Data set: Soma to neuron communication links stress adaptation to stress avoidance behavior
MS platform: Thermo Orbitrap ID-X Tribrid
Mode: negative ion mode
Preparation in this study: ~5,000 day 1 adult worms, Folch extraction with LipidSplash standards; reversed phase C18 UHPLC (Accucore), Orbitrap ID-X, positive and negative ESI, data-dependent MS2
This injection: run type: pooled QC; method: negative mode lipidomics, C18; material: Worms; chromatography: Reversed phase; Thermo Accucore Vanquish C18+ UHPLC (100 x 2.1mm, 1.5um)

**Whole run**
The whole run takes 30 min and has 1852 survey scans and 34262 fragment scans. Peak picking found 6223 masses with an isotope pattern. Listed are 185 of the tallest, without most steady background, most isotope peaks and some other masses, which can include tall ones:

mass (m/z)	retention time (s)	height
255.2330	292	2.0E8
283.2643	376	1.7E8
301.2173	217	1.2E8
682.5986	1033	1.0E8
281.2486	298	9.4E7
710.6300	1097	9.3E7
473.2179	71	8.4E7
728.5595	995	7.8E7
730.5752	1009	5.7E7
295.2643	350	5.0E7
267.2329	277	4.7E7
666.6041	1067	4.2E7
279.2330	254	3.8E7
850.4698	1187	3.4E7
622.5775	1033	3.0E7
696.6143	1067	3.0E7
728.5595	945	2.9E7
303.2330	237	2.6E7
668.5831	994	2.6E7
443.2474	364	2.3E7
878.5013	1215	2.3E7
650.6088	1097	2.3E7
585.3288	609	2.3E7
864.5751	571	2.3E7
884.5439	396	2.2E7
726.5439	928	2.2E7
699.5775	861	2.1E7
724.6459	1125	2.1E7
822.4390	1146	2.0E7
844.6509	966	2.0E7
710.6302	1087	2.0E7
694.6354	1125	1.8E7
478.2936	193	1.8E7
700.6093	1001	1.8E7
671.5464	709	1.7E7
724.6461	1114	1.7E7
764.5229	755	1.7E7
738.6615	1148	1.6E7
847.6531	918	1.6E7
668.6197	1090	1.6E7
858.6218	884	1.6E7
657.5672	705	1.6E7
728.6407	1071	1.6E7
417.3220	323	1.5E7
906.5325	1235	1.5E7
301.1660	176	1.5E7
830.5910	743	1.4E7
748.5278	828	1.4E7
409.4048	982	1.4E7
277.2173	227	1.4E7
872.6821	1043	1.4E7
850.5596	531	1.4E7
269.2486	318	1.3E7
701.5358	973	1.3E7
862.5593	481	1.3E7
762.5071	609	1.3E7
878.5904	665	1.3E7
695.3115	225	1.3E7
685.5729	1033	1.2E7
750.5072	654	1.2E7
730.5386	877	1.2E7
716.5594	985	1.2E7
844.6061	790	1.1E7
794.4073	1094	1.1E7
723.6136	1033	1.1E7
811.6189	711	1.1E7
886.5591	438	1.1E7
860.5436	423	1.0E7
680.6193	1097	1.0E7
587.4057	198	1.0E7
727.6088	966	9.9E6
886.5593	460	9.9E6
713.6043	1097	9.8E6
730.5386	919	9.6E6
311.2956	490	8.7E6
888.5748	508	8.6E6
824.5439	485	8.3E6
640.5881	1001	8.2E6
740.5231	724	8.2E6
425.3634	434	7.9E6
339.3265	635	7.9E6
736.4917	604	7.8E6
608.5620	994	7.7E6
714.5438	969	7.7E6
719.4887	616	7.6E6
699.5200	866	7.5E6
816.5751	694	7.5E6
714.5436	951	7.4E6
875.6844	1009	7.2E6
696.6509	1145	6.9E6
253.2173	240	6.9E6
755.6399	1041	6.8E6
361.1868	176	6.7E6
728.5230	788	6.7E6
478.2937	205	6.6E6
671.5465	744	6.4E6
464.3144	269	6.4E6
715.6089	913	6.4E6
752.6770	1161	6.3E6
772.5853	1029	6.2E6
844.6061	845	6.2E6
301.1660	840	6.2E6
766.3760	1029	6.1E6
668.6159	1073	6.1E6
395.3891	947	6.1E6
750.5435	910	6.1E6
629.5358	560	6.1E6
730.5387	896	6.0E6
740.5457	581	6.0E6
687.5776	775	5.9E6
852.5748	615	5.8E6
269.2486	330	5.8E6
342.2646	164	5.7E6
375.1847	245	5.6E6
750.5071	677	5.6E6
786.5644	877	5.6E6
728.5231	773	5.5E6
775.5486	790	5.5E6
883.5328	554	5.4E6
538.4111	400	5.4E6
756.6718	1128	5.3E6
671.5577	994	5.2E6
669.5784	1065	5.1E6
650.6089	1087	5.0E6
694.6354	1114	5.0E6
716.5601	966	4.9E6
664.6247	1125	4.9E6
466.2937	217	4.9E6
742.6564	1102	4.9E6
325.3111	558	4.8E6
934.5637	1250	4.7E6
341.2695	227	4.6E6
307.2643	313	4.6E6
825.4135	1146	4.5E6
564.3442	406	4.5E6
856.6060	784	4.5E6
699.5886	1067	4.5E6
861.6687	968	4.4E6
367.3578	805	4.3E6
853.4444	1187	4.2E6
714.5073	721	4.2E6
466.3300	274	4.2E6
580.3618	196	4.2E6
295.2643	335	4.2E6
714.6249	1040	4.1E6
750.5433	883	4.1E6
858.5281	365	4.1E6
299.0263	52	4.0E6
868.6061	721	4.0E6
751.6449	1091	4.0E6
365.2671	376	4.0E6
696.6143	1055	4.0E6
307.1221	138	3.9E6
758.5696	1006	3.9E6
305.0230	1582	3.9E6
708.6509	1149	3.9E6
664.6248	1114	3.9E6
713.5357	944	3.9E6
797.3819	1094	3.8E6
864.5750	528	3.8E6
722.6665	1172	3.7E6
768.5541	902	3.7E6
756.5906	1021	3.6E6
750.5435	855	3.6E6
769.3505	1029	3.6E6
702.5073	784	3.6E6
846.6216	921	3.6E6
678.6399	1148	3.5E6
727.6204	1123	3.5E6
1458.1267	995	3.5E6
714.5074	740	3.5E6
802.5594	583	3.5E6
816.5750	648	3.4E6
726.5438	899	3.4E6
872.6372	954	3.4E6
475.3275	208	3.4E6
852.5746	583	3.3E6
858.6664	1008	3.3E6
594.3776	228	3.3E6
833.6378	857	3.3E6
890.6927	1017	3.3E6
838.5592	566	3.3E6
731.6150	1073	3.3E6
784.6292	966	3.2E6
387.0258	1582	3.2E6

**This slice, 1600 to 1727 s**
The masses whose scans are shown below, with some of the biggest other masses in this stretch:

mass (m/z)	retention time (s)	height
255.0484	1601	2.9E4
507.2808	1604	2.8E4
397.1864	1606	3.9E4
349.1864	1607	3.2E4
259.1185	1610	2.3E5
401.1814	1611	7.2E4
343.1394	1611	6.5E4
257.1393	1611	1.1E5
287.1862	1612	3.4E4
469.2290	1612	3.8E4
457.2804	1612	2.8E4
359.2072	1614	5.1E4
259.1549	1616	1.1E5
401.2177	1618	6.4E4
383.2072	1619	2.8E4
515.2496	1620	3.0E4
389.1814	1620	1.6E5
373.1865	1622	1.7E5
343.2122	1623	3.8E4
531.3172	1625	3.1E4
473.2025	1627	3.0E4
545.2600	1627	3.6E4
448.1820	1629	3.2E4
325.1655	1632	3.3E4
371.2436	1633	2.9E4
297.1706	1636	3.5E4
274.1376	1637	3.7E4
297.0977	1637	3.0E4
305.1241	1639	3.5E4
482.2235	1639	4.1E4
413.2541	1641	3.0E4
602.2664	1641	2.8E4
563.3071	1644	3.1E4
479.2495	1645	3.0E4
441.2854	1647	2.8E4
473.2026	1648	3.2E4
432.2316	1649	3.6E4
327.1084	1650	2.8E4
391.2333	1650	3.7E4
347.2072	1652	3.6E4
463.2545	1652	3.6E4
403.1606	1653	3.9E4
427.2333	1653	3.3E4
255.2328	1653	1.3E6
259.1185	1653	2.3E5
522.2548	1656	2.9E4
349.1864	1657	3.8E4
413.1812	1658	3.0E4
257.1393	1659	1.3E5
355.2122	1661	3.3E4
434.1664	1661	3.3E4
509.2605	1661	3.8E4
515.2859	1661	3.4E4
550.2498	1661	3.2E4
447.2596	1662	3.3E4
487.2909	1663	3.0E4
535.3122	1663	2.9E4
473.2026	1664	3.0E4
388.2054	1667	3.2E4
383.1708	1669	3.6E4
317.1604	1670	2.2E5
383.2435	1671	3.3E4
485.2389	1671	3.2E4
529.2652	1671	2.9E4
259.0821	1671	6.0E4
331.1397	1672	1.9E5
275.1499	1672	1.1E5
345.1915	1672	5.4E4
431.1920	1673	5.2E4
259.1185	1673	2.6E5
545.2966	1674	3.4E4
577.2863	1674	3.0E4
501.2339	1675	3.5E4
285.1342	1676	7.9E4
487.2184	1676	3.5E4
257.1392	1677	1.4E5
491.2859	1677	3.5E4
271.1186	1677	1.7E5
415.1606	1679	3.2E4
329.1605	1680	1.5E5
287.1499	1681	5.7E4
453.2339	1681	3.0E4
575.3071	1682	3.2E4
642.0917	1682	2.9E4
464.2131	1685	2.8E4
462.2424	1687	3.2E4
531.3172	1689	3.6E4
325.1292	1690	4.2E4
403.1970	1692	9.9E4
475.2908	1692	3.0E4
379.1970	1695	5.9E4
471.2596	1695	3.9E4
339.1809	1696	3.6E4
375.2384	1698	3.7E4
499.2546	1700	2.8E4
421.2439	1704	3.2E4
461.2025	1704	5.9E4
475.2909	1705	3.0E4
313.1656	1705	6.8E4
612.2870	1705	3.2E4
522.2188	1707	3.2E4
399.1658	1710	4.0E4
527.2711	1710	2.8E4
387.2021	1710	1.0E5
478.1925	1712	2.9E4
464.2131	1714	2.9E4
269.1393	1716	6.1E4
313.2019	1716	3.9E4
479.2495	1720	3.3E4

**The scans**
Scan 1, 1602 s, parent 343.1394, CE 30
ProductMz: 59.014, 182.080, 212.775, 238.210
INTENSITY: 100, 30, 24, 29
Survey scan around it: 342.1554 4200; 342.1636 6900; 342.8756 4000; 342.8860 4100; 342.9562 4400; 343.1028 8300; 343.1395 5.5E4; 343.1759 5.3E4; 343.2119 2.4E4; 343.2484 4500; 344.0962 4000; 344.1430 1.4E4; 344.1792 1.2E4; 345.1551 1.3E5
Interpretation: Best ion formula, uncertain: C16H23O8-. Estimated probability 0.90. The spectrum may be mixed.
Peak assignments:
  59.014 = C2H3O2-

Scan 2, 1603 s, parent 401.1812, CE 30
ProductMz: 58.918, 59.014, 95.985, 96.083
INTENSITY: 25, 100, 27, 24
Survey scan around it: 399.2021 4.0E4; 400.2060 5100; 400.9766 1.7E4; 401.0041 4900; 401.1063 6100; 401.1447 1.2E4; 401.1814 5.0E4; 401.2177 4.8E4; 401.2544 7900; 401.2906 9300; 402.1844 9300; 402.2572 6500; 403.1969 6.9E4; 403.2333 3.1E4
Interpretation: Best ion formula, uncertain: C19H29O9-. Estimated probability 0.85. The spectrum may be mixed.
Peak assignments:
  59.014 = C2H3O2-
  95.985 = C4O3-•

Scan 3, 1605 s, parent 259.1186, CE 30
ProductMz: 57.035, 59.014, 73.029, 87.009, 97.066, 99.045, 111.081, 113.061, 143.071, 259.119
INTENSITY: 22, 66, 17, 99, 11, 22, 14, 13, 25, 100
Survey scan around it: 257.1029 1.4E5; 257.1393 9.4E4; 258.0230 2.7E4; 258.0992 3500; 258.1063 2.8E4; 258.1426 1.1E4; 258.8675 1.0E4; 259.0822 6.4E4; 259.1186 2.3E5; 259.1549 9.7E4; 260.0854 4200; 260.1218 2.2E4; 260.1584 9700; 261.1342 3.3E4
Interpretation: Ion formula C12H19O6-; adduct and structure open. Estimated probability 1.00.
Peak assignments:
  57.035 = C3H5O-
  59.014 = C2H3O2-
  73.029 = C3H5O2-
  87.009 = C3H3O3-
  97.066 = C6H9O-
  99.045 = C5H7O2-
  111.081 = C7H11O-
  113.061 = C6H9O2-
  143.071 = C7H11O3-
  259.119 = C12H19O6- precursor

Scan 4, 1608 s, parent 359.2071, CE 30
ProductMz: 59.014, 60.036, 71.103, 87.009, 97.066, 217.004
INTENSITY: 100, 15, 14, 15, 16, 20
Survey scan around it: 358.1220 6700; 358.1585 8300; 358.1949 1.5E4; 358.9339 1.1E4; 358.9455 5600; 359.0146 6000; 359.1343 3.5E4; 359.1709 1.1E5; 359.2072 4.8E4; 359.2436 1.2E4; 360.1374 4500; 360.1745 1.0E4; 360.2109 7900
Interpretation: Ion formula C18H31O7-; adduct and structure open. Estimated probability 0.98.
Peak assignments:
  59.014 = C2H3O2-
  87.009 = C3H3O3-
  97.066 = C6H9O-

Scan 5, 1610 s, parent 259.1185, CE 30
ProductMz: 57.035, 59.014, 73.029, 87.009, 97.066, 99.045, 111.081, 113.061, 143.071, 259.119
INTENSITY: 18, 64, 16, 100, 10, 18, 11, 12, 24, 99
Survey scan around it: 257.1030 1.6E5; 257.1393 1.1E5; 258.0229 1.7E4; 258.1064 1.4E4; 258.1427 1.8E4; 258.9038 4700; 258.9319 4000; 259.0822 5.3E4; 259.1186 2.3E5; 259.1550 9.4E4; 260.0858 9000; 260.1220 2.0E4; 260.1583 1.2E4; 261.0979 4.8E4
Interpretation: Ion formula C12H19O6-; adduct and structure open. Estimated probability 1.00.
Peak assignments:
  57.035 = C3H5O-
  59.014 = C2H3O2-
  73.029 = C3H5O2-
  87.009 = C3H3O3-
  97.066 = C6H9O-
  99.045 = C5H7O2-
  111.081 = C7H11O-
  113.061 = C6H9O2-
  143.071 = C7H11O3-
  259.119 = C12H19O6- precursor

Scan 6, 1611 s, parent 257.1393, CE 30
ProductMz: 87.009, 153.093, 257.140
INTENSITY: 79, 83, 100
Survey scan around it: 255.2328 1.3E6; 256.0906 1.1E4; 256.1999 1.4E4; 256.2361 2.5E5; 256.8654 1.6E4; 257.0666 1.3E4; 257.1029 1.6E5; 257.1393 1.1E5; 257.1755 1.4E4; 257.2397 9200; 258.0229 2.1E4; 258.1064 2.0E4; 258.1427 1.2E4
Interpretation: Ion formula C13H21O5-; adduct and structure open. Estimated probability 0.95.
Peak assignments:
  87.009 = C3H3O3-
  153.093 = C9H13O2-
  257.140 = C13H21O5- precursor

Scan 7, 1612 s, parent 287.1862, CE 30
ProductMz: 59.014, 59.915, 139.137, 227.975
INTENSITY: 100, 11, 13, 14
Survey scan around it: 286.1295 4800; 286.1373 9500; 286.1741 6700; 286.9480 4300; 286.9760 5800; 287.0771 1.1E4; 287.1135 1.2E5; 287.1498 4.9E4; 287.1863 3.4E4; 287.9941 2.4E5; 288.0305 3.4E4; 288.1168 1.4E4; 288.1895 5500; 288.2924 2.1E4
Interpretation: Ion C15H27O5-, likely [M-H]- of C15H28O5; structure open. Estimated probability 0.73. The spectrum may be mixed.
Peak assignments:
  59.014 = C2H3O2-

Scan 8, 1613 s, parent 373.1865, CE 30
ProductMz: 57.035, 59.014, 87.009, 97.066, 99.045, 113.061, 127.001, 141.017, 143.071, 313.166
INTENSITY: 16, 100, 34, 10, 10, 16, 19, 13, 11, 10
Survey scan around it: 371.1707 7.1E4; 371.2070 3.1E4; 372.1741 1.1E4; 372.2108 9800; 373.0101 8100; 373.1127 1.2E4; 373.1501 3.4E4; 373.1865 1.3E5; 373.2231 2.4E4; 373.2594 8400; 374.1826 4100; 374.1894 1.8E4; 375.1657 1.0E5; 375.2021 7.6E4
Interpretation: Ion formula C18H29O8-; adduct and structure open. Estimated probability 0.95.
Peak assignments:
  57.035 = C3H5O-
  59.014 = C2H3O2-
  87.009 = C3H3O3-
  97.066 = C6H9O-
  99.045 = C5H7O2-
  113.061 = C6H9O2-
  143.071 = C7H11O3-
  313.166 = C16H25O6- (C2H4O2 lost)

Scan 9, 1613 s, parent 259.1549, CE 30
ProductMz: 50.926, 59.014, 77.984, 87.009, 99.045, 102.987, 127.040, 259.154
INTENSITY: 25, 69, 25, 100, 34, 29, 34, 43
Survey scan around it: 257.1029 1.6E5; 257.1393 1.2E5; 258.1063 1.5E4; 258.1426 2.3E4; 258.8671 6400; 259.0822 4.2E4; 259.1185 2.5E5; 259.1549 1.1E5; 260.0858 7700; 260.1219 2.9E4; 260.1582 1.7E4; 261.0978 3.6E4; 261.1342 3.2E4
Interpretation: Ion formula C13H23O5-; adduct and structure open. Estimated probability 1.00.
Peak assignments:
  59.014 = C2H3O2-
  87.009 = C3H3O3-
  99.045 = C5H7O2-
  127.040 = C6H7O3-
  259.154 = C13H23O5- precursor

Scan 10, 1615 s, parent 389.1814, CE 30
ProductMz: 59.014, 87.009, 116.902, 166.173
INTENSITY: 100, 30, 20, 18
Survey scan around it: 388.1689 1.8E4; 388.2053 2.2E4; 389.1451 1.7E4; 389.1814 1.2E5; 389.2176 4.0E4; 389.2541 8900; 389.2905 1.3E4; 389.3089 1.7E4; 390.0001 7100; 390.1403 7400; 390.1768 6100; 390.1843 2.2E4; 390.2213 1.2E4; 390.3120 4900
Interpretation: Ion formula C18H29O9-; adduct and structure open. Estimated probability 0.91.
Peak assignments:
  59.014 = C2H3O2-
  87.009 = C3H3O3-

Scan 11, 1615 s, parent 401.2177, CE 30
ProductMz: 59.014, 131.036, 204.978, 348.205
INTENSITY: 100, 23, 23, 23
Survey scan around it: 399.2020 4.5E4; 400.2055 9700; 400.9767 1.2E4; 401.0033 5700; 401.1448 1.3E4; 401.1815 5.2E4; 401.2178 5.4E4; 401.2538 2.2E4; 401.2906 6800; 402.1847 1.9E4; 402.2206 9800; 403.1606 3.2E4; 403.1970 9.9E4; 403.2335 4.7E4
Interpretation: Ion formula C20H33O8-; adduct and structure open. Estimated probability 0.98.
Peak assignments:
  59.014 = C2H3O2-

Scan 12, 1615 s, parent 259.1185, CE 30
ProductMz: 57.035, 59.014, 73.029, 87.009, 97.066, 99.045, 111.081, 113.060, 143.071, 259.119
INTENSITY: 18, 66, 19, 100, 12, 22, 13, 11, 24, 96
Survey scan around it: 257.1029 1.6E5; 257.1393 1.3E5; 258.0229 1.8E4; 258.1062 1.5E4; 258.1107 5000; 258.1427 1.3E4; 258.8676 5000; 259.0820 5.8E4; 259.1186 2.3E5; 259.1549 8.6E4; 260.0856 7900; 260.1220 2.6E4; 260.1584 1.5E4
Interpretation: Ion formula C12H19O6-; adduct and structure open. Estimated probability 1.00.
Peak assignments:
  57.035 = C3H5O-
  59.014 = C2H3O2-
  73.029 = C3H5O2-
  87.009 = C3H3O3-
  97.066 = C6H9O-
  99.045 = C5H7O2-
  111.081 = C7H11O-
  113.060 = C6H9O2-
  143.071 = C7H11O3-
  259.119 = C12H19O6- precursor

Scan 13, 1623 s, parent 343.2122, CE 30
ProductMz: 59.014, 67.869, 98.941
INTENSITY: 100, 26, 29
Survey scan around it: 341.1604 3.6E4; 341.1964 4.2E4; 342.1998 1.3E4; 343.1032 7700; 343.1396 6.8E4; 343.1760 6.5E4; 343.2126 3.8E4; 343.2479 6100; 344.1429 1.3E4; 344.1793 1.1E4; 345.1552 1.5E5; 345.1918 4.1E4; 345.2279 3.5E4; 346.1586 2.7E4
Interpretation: Ion formula C18H31O6-; adduct and structure open. Another ion of the same compound would help confirm this. Estimated probability 0.96. The spectrum may be mixed.
Peak assignments:
  59.014 = C2H3O2-

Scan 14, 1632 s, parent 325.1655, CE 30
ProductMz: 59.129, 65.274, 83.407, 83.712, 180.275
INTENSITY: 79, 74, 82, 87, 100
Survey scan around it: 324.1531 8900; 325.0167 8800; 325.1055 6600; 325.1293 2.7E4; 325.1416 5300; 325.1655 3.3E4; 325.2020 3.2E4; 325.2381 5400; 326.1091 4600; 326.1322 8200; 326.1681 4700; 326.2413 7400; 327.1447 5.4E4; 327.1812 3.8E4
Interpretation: Best ion formula, uncertain: C17H25O6-. Another ion of the same compound would help confirm this. Much of the strong signal is not assigned to this ion. The spectrum may be mixed.

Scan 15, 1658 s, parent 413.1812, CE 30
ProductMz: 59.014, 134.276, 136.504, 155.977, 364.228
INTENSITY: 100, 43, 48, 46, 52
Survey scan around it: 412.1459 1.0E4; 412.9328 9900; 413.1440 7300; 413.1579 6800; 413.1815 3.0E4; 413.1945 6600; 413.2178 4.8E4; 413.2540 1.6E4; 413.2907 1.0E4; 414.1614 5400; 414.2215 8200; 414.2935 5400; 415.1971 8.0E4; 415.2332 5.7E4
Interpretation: Best ion formula, uncertain: C20H29O9-. Much of the strong signal is not assigned to this ion. The spectrum may be mixed.

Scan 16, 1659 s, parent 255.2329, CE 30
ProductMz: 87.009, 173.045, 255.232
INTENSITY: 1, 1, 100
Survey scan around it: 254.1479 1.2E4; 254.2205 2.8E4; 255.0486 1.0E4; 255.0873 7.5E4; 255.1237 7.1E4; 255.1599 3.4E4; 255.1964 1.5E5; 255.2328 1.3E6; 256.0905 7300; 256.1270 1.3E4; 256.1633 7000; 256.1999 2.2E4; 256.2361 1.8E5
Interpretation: Best ion formula, uncertain: C16H31O2-. A better scan would help confirm this.

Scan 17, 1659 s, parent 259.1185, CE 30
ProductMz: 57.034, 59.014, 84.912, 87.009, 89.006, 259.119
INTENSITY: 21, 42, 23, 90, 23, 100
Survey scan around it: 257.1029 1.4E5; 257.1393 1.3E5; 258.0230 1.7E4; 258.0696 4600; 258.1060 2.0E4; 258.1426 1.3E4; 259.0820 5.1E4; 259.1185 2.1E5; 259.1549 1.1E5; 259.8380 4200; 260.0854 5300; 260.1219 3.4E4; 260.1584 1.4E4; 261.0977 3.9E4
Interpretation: Best ion formula, uncertain: C12H19O6-. Estimated probability 0.86.
Peak assignments:
  57.034 = C3H5O-
  59.014 = C2H3O2-
  87.009 = C3H3O3-
  259.119 = C12H19O6- precursor
Possible structures for C12H20O6 [M-H]- (probability):
  26% 8-[(2S,4S)-2,4-dihydroxy-3-oxooxolan-2-yl]octanoic acid, O=C(O)CCCCCCCC1(O)OCC(O)C1=O
  9% OC(=C1CCCCC1)C(O)C1OC(O)C(O)C1O
  3% O=C1CC2CC(CC(CC(O)CC(O)CO)O2)O1 (in silico)
  62% not listed

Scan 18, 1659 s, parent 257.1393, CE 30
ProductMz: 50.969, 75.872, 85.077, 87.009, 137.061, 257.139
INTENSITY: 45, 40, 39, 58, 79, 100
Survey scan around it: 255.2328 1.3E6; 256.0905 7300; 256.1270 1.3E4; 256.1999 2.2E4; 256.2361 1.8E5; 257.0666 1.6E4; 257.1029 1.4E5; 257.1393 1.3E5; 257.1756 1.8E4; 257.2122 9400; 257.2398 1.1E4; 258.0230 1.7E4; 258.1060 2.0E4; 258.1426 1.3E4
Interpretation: Best ion formula, uncertain: C13H21O5-. A better scan would help confirm this. Estimated probability 0.82. The spectrum may be mixed.
Peak assignments:
  87.009 = C3H3O3-
  137.061 = C8H9O2-
  257.139 = C13H21O5- precursor

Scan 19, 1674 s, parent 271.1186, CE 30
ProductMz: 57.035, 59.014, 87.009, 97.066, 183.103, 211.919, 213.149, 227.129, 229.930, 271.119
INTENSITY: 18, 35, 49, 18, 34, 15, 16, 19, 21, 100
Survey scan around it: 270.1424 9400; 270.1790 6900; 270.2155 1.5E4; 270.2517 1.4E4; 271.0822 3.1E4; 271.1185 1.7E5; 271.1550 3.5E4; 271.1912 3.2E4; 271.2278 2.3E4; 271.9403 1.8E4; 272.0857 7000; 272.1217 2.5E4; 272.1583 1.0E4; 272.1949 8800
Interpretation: Ion formula C13H19O6-; adduct and structure open. Estimated probability 0.98.
Peak assignments:
  57.035 = C3H5O-
  59.014 = C2H3O2-
  87.009 = C3H3O3-
  97.066 = C6H9O-
  183.103 = C10H15O3- (C3H4O3 lost)
  227.129 = C12H19O4- (CO2 lost)
  271.119 = C13H19O6- precursor

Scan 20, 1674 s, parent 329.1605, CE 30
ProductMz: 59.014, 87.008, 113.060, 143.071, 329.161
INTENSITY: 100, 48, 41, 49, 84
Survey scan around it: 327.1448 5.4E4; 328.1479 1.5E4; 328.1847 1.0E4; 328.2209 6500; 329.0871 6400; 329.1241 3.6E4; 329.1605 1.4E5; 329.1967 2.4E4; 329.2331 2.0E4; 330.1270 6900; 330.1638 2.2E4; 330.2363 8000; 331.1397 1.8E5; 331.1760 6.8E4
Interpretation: Ion formula C16H25O7-; adduct and structure open. Estimated probability 0.91.
Peak assignments:
  59.014 = C2H3O2-
  87.008 = C3H3O3-
  113.060 = C6H9O2-
  143.071 = C7H11O3-
  329.161 = C16H25O7- precursor

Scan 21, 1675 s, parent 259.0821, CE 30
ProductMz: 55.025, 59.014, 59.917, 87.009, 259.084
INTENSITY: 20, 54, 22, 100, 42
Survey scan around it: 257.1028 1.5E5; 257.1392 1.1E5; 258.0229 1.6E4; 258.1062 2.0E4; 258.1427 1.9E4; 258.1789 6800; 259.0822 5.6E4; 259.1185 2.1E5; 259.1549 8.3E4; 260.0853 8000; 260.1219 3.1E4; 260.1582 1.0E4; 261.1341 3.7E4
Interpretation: Ion formula C11H15O7-; adduct and structure open. Estimated probability 0.92.
Peak assignments:
  59.014 = C2H3O2-
  87.009 = C3H3O3-
  259.084 = C11H15O7- precursor
Possible structures for C11H16O7 [M-H]- (probability):
  17% CC(=O)OC1C(C)OC(O)(C(C)=O)C1(O)C(C)=O
  11% CC(=O)C1(O)OC(C)C(O)(C(C)=O)C1(O)C(C)=O
  6% CCCCC(=O)OCC(O)C1OC(=O)C(O)=C1O
  66% not listed

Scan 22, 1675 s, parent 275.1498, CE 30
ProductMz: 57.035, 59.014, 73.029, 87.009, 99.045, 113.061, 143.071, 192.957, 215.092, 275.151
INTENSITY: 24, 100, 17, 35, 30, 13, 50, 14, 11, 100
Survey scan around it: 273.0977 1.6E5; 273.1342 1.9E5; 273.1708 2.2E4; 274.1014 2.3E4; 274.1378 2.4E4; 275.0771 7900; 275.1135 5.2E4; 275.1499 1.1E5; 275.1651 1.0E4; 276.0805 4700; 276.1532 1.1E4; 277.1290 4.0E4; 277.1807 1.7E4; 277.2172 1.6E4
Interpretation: Ion formula C13H23O6-; adduct and structure open. Estimated probability 0.97.
Peak assignments:
  57.035 = C3H5O-
  59.014 = C2H3O2-
  73.029 = C3H5O2-
  87.009 = C3H3O3-
  99.045 = C5H7O2-
  113.061 = C6H9O2-
  143.071 = C7H11O3-
  215.092 = C10H15O5- (C3H8O lost)
  275.151 = C13H23O6- precursor

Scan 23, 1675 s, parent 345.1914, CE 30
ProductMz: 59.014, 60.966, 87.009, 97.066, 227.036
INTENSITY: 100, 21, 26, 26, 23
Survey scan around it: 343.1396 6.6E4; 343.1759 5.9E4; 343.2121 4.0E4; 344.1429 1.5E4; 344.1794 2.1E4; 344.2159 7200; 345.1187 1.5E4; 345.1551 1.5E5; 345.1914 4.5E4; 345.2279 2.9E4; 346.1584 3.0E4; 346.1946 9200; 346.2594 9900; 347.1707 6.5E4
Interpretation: Ion formula C17H29O7-; adduct and structure open. Estimated probability 0.94.
Peak assignments:
  59.014 = C2H3O2-
  87.009 = C3H3O3-
  97.066 = C6H9O-

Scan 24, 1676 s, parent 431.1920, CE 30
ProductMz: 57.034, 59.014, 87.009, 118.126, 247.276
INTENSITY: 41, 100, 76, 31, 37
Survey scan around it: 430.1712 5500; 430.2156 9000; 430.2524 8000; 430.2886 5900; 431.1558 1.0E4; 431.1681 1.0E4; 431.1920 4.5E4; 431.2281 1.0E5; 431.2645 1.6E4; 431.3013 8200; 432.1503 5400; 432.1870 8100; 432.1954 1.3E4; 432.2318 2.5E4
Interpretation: Ion formula C20H31O10-; adduct and structure open. Estimated probability 0.92.
Peak assignments:
  57.034 = C3H5O-
  59.014 = C2H3O2-
  87.009 = C3H3O3-

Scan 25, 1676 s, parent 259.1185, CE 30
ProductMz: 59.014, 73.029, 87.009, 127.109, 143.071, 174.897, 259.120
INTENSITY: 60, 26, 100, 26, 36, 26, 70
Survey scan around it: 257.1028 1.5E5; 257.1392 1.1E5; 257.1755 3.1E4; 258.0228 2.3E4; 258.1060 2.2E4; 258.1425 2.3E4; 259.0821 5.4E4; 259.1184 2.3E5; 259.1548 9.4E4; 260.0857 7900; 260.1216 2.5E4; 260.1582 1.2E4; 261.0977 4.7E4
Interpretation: Ion formula C12H19O6-; adduct and structure open. Estimated probability 1.00.
Peak assignments:
  59.014 = C2H3O2-
  73.029 = C3H5O2-
  87.009 = C3H3O3-
  143.071 = C7H11O3-
  259.120 = C12H19O6- precursor

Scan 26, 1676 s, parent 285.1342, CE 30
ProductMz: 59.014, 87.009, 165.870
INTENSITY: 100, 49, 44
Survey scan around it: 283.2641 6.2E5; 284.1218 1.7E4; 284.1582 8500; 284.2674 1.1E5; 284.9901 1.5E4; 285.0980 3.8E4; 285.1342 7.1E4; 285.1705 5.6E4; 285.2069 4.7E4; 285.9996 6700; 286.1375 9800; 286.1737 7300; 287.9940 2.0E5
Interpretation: Ion formula C14H21O6-; adduct and structure open. Estimated probability 0.98.
Peak assignments:
  59.014 = C2H3O2-
  87.009 = C3H3O3-

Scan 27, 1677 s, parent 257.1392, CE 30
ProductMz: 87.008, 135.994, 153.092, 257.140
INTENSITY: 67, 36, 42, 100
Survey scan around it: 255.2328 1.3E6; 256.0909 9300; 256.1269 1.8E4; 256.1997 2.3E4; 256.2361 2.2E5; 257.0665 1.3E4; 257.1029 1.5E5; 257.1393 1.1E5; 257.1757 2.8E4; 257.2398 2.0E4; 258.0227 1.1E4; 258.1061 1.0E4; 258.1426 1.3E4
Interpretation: Ion formula C13H21O5-; adduct and structure open. Estimated probability 0.93.
Peak assignments:
  87.008 = C3H3O3-
  153.092 = C9H13O2-
  257.140 = C13H21O5- precursor

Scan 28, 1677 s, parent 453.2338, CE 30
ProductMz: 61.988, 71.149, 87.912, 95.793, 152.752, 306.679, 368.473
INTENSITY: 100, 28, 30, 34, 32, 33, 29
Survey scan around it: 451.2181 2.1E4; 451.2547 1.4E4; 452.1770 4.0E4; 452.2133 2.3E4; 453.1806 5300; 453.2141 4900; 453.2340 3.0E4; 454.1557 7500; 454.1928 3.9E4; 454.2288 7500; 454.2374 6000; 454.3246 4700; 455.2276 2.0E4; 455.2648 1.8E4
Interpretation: Best ion formula, uncertain: C20H37O11-. Another ion of the same compound would help confirm this. Much of the strong signal is not assigned to this ion.

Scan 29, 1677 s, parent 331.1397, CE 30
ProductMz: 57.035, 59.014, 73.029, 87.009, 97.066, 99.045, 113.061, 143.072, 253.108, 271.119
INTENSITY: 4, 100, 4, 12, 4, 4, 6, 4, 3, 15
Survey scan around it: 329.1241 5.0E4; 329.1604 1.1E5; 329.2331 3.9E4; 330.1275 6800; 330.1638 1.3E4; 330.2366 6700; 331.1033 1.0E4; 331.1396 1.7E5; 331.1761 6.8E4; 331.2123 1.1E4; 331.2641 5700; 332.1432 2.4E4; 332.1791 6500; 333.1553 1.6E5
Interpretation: Ion formula C15H23O8-; adduct and structure open. Estimated probability 1.00.
Peak assignments:
  57.035 = C3H5O-
  59.014 = C2H3O2-
  87.009 = C3H3O3-
  99.045 = C5H7O2-
  113.061 = C6H9O2-
  271.119 = C13H19O6- (C2H4O2 lost)

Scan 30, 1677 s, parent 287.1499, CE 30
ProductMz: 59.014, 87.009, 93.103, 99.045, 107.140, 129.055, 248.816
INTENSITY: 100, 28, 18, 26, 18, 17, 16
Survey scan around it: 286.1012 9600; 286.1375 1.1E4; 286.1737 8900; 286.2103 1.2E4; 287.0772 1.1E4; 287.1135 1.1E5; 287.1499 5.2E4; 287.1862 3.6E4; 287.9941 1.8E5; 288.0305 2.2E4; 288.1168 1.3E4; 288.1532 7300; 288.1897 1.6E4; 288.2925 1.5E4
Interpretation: Ion formula C14H23O6-; adduct and structure open. Estimated probability 0.99.
Peak assignments:
  59.014 = C2H3O2-
  87.009 = C3H3O3-
  99.045 = C5H7O2-
  129.055 = C6H9O3-

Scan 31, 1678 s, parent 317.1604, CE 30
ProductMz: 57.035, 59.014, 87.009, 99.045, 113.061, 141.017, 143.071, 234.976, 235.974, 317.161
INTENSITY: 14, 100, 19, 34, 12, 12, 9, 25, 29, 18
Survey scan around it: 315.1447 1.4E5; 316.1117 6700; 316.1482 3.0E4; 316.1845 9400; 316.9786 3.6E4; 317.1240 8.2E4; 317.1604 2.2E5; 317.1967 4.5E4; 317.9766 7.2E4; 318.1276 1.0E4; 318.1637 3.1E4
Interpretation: Best ion formula, uncertain: C15H25O7-. Estimated probability 0.84.
Peak assignments:
  57.035 = C3H5O-
  59.014 = C2H3O2-
  87.009 = C3H3O3-
  99.045 = C5H7O2-
  113.061 = C6H9O2-
  143.071 = C7H11O3-
  317.161 = C15H25O7- precursor

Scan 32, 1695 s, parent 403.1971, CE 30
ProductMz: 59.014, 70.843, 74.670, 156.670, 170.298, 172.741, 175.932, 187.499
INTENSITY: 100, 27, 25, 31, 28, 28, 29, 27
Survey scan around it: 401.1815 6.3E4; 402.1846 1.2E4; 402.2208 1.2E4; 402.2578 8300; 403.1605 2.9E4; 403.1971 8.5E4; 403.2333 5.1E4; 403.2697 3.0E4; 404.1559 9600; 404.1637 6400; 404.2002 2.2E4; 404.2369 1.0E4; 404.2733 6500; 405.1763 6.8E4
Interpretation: Best ion formula, uncertain: C19H31O9-. A better scan would help confirm this. Much of the strong signal is not assigned to this ion. The spectrum may be mixed.

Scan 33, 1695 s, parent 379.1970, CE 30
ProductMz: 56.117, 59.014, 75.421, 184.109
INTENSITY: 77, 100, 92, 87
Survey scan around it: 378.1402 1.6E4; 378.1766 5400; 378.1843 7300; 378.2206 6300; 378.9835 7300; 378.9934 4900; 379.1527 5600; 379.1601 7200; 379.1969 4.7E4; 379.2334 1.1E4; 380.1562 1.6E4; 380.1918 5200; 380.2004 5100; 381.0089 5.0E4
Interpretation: Ion formula C17H31O9-; adduct and structure open. Another ion of the same compound would help confirm this.

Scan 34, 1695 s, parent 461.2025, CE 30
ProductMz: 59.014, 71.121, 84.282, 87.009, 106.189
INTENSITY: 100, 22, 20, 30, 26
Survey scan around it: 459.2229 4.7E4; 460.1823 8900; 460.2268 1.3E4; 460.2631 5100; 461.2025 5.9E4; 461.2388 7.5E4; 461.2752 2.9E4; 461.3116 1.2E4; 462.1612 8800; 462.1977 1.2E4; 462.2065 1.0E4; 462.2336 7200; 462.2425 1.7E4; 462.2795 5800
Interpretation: Best ion formula, uncertain: C21H33O11-. Estimated probability 0.71. The spectrum may be mixed.
Peak assignments:
  59.014 = C2H3O2-
  87.009 = C3H3O3-

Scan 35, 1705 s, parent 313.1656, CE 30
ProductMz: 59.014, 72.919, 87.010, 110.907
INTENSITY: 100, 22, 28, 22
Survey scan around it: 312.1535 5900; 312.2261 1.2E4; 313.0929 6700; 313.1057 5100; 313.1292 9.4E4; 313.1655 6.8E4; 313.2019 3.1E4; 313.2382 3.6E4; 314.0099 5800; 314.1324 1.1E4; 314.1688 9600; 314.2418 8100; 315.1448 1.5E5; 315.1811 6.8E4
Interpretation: Ion formula C16H25O6-; adduct and structure open. Estimated probability 0.91.
Peak assignments:
  59.014 = C2H3O2-
  87.010 = C3H3O3-

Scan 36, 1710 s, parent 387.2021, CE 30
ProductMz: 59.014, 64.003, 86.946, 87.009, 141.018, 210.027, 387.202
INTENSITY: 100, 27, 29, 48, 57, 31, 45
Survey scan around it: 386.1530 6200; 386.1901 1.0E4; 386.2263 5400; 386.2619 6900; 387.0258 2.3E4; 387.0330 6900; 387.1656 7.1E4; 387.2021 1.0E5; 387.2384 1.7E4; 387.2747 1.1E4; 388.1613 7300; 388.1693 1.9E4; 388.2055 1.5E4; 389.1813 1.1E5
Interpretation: Best ion formula, uncertain: C19H31O8-. A better scan would help confirm this. Estimated probability 0.84. The spectrum may be mixed.
Peak assignments:
  59.014 = C2H3O2-
  87.009 = C3H3O3-
  387.202 = C19H31O8- precursor

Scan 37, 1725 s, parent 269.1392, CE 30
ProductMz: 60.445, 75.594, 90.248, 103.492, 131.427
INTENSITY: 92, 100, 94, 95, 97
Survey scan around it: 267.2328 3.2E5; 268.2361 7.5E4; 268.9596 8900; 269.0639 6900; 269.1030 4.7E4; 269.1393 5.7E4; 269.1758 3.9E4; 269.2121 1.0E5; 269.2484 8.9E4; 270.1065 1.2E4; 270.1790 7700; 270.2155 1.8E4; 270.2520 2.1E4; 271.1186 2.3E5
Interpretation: Best ion formula, uncertain: C14H21O5-. A better scan would help confirm this. The spectrum may be mixed.

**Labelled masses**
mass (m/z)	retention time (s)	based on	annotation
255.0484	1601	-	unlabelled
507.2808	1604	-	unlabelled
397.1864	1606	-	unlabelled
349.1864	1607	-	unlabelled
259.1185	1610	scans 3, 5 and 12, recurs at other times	C12H19O6- (perhaps background, or a peak's tail)
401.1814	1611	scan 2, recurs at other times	tentatively C19H29O9- (the spectrum may be mixed) (perhaps background, or a peak's tail)
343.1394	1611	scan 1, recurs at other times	tentatively C16H23O8- (the spectrum may be mixed) (perhaps background, or a peak's tail)
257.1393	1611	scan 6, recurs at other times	C13H21O5- (perhaps background, or a peak's tail)
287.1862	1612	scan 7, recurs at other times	probably C15H28O5 [M-H]- (the spectrum may be mixed) (perhaps background, or a peak's tail)
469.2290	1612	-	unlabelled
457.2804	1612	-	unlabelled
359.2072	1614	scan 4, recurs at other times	C18H31O7- (perhaps background, or a peak's tail)
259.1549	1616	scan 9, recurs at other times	C13H23O5- (perhaps background, or a peak's tail)
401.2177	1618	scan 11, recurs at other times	C20H33O8- (perhaps background, or a peak's tail)
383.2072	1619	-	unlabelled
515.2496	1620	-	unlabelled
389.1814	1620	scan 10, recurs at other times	C18H29O9- (perhaps background, or a peak's tail)
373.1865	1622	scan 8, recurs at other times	C18H29O8- (perhaps background, or a peak's tail)
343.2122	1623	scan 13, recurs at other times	probably C18H31O6- (the spectrum may be mixed) (perhaps background, or a peak's tail)
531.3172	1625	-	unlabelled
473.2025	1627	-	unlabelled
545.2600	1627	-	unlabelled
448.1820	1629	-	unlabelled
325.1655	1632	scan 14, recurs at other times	tentatively C17H25O6- (the spectrum may be mixed) (perhaps background, or a peak's tail)
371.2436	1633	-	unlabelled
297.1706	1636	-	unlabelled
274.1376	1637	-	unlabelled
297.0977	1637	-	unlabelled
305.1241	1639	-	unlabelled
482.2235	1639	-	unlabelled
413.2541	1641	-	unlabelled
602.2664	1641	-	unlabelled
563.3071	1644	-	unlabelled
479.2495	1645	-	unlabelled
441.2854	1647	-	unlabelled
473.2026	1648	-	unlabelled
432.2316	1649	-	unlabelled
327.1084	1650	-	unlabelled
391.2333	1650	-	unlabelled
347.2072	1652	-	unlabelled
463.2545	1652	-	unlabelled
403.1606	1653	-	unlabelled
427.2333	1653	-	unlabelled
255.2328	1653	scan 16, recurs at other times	tentatively C16H31O2- (perhaps background, or a peak's tail)
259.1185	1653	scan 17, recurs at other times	tentatively C12H19O6- (perhaps background, or a peak's tail)
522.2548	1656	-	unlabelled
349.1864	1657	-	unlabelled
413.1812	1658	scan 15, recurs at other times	tentatively C20H29O9- (the spectrum may be mixed) (perhaps background, or a peak's tail)
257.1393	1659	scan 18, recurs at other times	tentatively C13H21O5- (the spectrum may be mixed) (perhaps background, or a peak's tail)
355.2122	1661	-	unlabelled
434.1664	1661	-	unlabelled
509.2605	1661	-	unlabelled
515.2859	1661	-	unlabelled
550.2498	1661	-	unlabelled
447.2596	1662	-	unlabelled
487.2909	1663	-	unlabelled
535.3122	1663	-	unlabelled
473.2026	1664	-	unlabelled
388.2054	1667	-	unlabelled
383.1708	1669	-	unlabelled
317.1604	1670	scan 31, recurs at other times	tentatively C15H25O7- (perhaps background, or a peak's tail)
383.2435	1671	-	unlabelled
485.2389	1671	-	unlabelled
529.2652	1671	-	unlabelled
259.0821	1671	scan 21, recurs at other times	C11H15O7- (perhaps background, or a peak's tail)
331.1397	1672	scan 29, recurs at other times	C15H23O8- (perhaps background, or a peak's tail)
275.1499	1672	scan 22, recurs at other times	C13H23O6- (perhaps background, or a peak's tail)
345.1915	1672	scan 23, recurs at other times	C17H29O7- (perhaps background, or a peak's tail)
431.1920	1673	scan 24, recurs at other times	C20H31O10- (perhaps background, or a peak's tail)
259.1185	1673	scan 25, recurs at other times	C12H19O6- (perhaps background, or a peak's tail)
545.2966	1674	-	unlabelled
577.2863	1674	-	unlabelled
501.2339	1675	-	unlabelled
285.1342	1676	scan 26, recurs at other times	C14H21O6- (perhaps background, or a peak's tail)
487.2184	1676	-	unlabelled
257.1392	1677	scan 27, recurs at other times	C13H21O5- (perhaps background, or a peak's tail)
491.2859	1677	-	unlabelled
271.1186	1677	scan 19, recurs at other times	C13H19O6- (perhaps background, or a peak's tail)
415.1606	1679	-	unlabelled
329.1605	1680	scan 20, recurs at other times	C16H25O7- (perhaps background, or a peak's tail)
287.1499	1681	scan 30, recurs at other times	C14H23O6- (perhaps background, or a peak's tail)
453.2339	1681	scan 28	tentatively C20H37O11- (the spectrum may be mixed)
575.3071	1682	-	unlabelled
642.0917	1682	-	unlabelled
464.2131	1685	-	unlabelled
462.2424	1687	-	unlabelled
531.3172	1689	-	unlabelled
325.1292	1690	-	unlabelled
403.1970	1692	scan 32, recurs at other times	tentatively C19H31O9- (the spectrum may be mixed) (perhaps background, or a peak's tail)
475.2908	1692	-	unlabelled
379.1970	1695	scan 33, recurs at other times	probably C17H31O9- (perhaps background, or a peak's tail)
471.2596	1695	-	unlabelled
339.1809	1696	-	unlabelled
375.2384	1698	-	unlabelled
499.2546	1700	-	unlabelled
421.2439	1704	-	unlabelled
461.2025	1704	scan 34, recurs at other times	tentatively C21H33O11- (the spectrum may be mixed) (perhaps background, or a peak's tail)
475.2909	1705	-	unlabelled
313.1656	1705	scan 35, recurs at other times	C16H25O6- (perhaps background, or a peak's tail)
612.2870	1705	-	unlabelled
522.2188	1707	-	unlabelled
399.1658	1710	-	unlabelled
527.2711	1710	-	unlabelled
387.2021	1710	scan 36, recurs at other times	tentatively C19H31O8- (the spectrum may be mixed) (perhaps background, or a peak's tail)
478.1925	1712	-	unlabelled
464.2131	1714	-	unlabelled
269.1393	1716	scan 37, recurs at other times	tentatively C14H21O5- (the spectrum may be mixed) (perhaps background, or a peak's tail)
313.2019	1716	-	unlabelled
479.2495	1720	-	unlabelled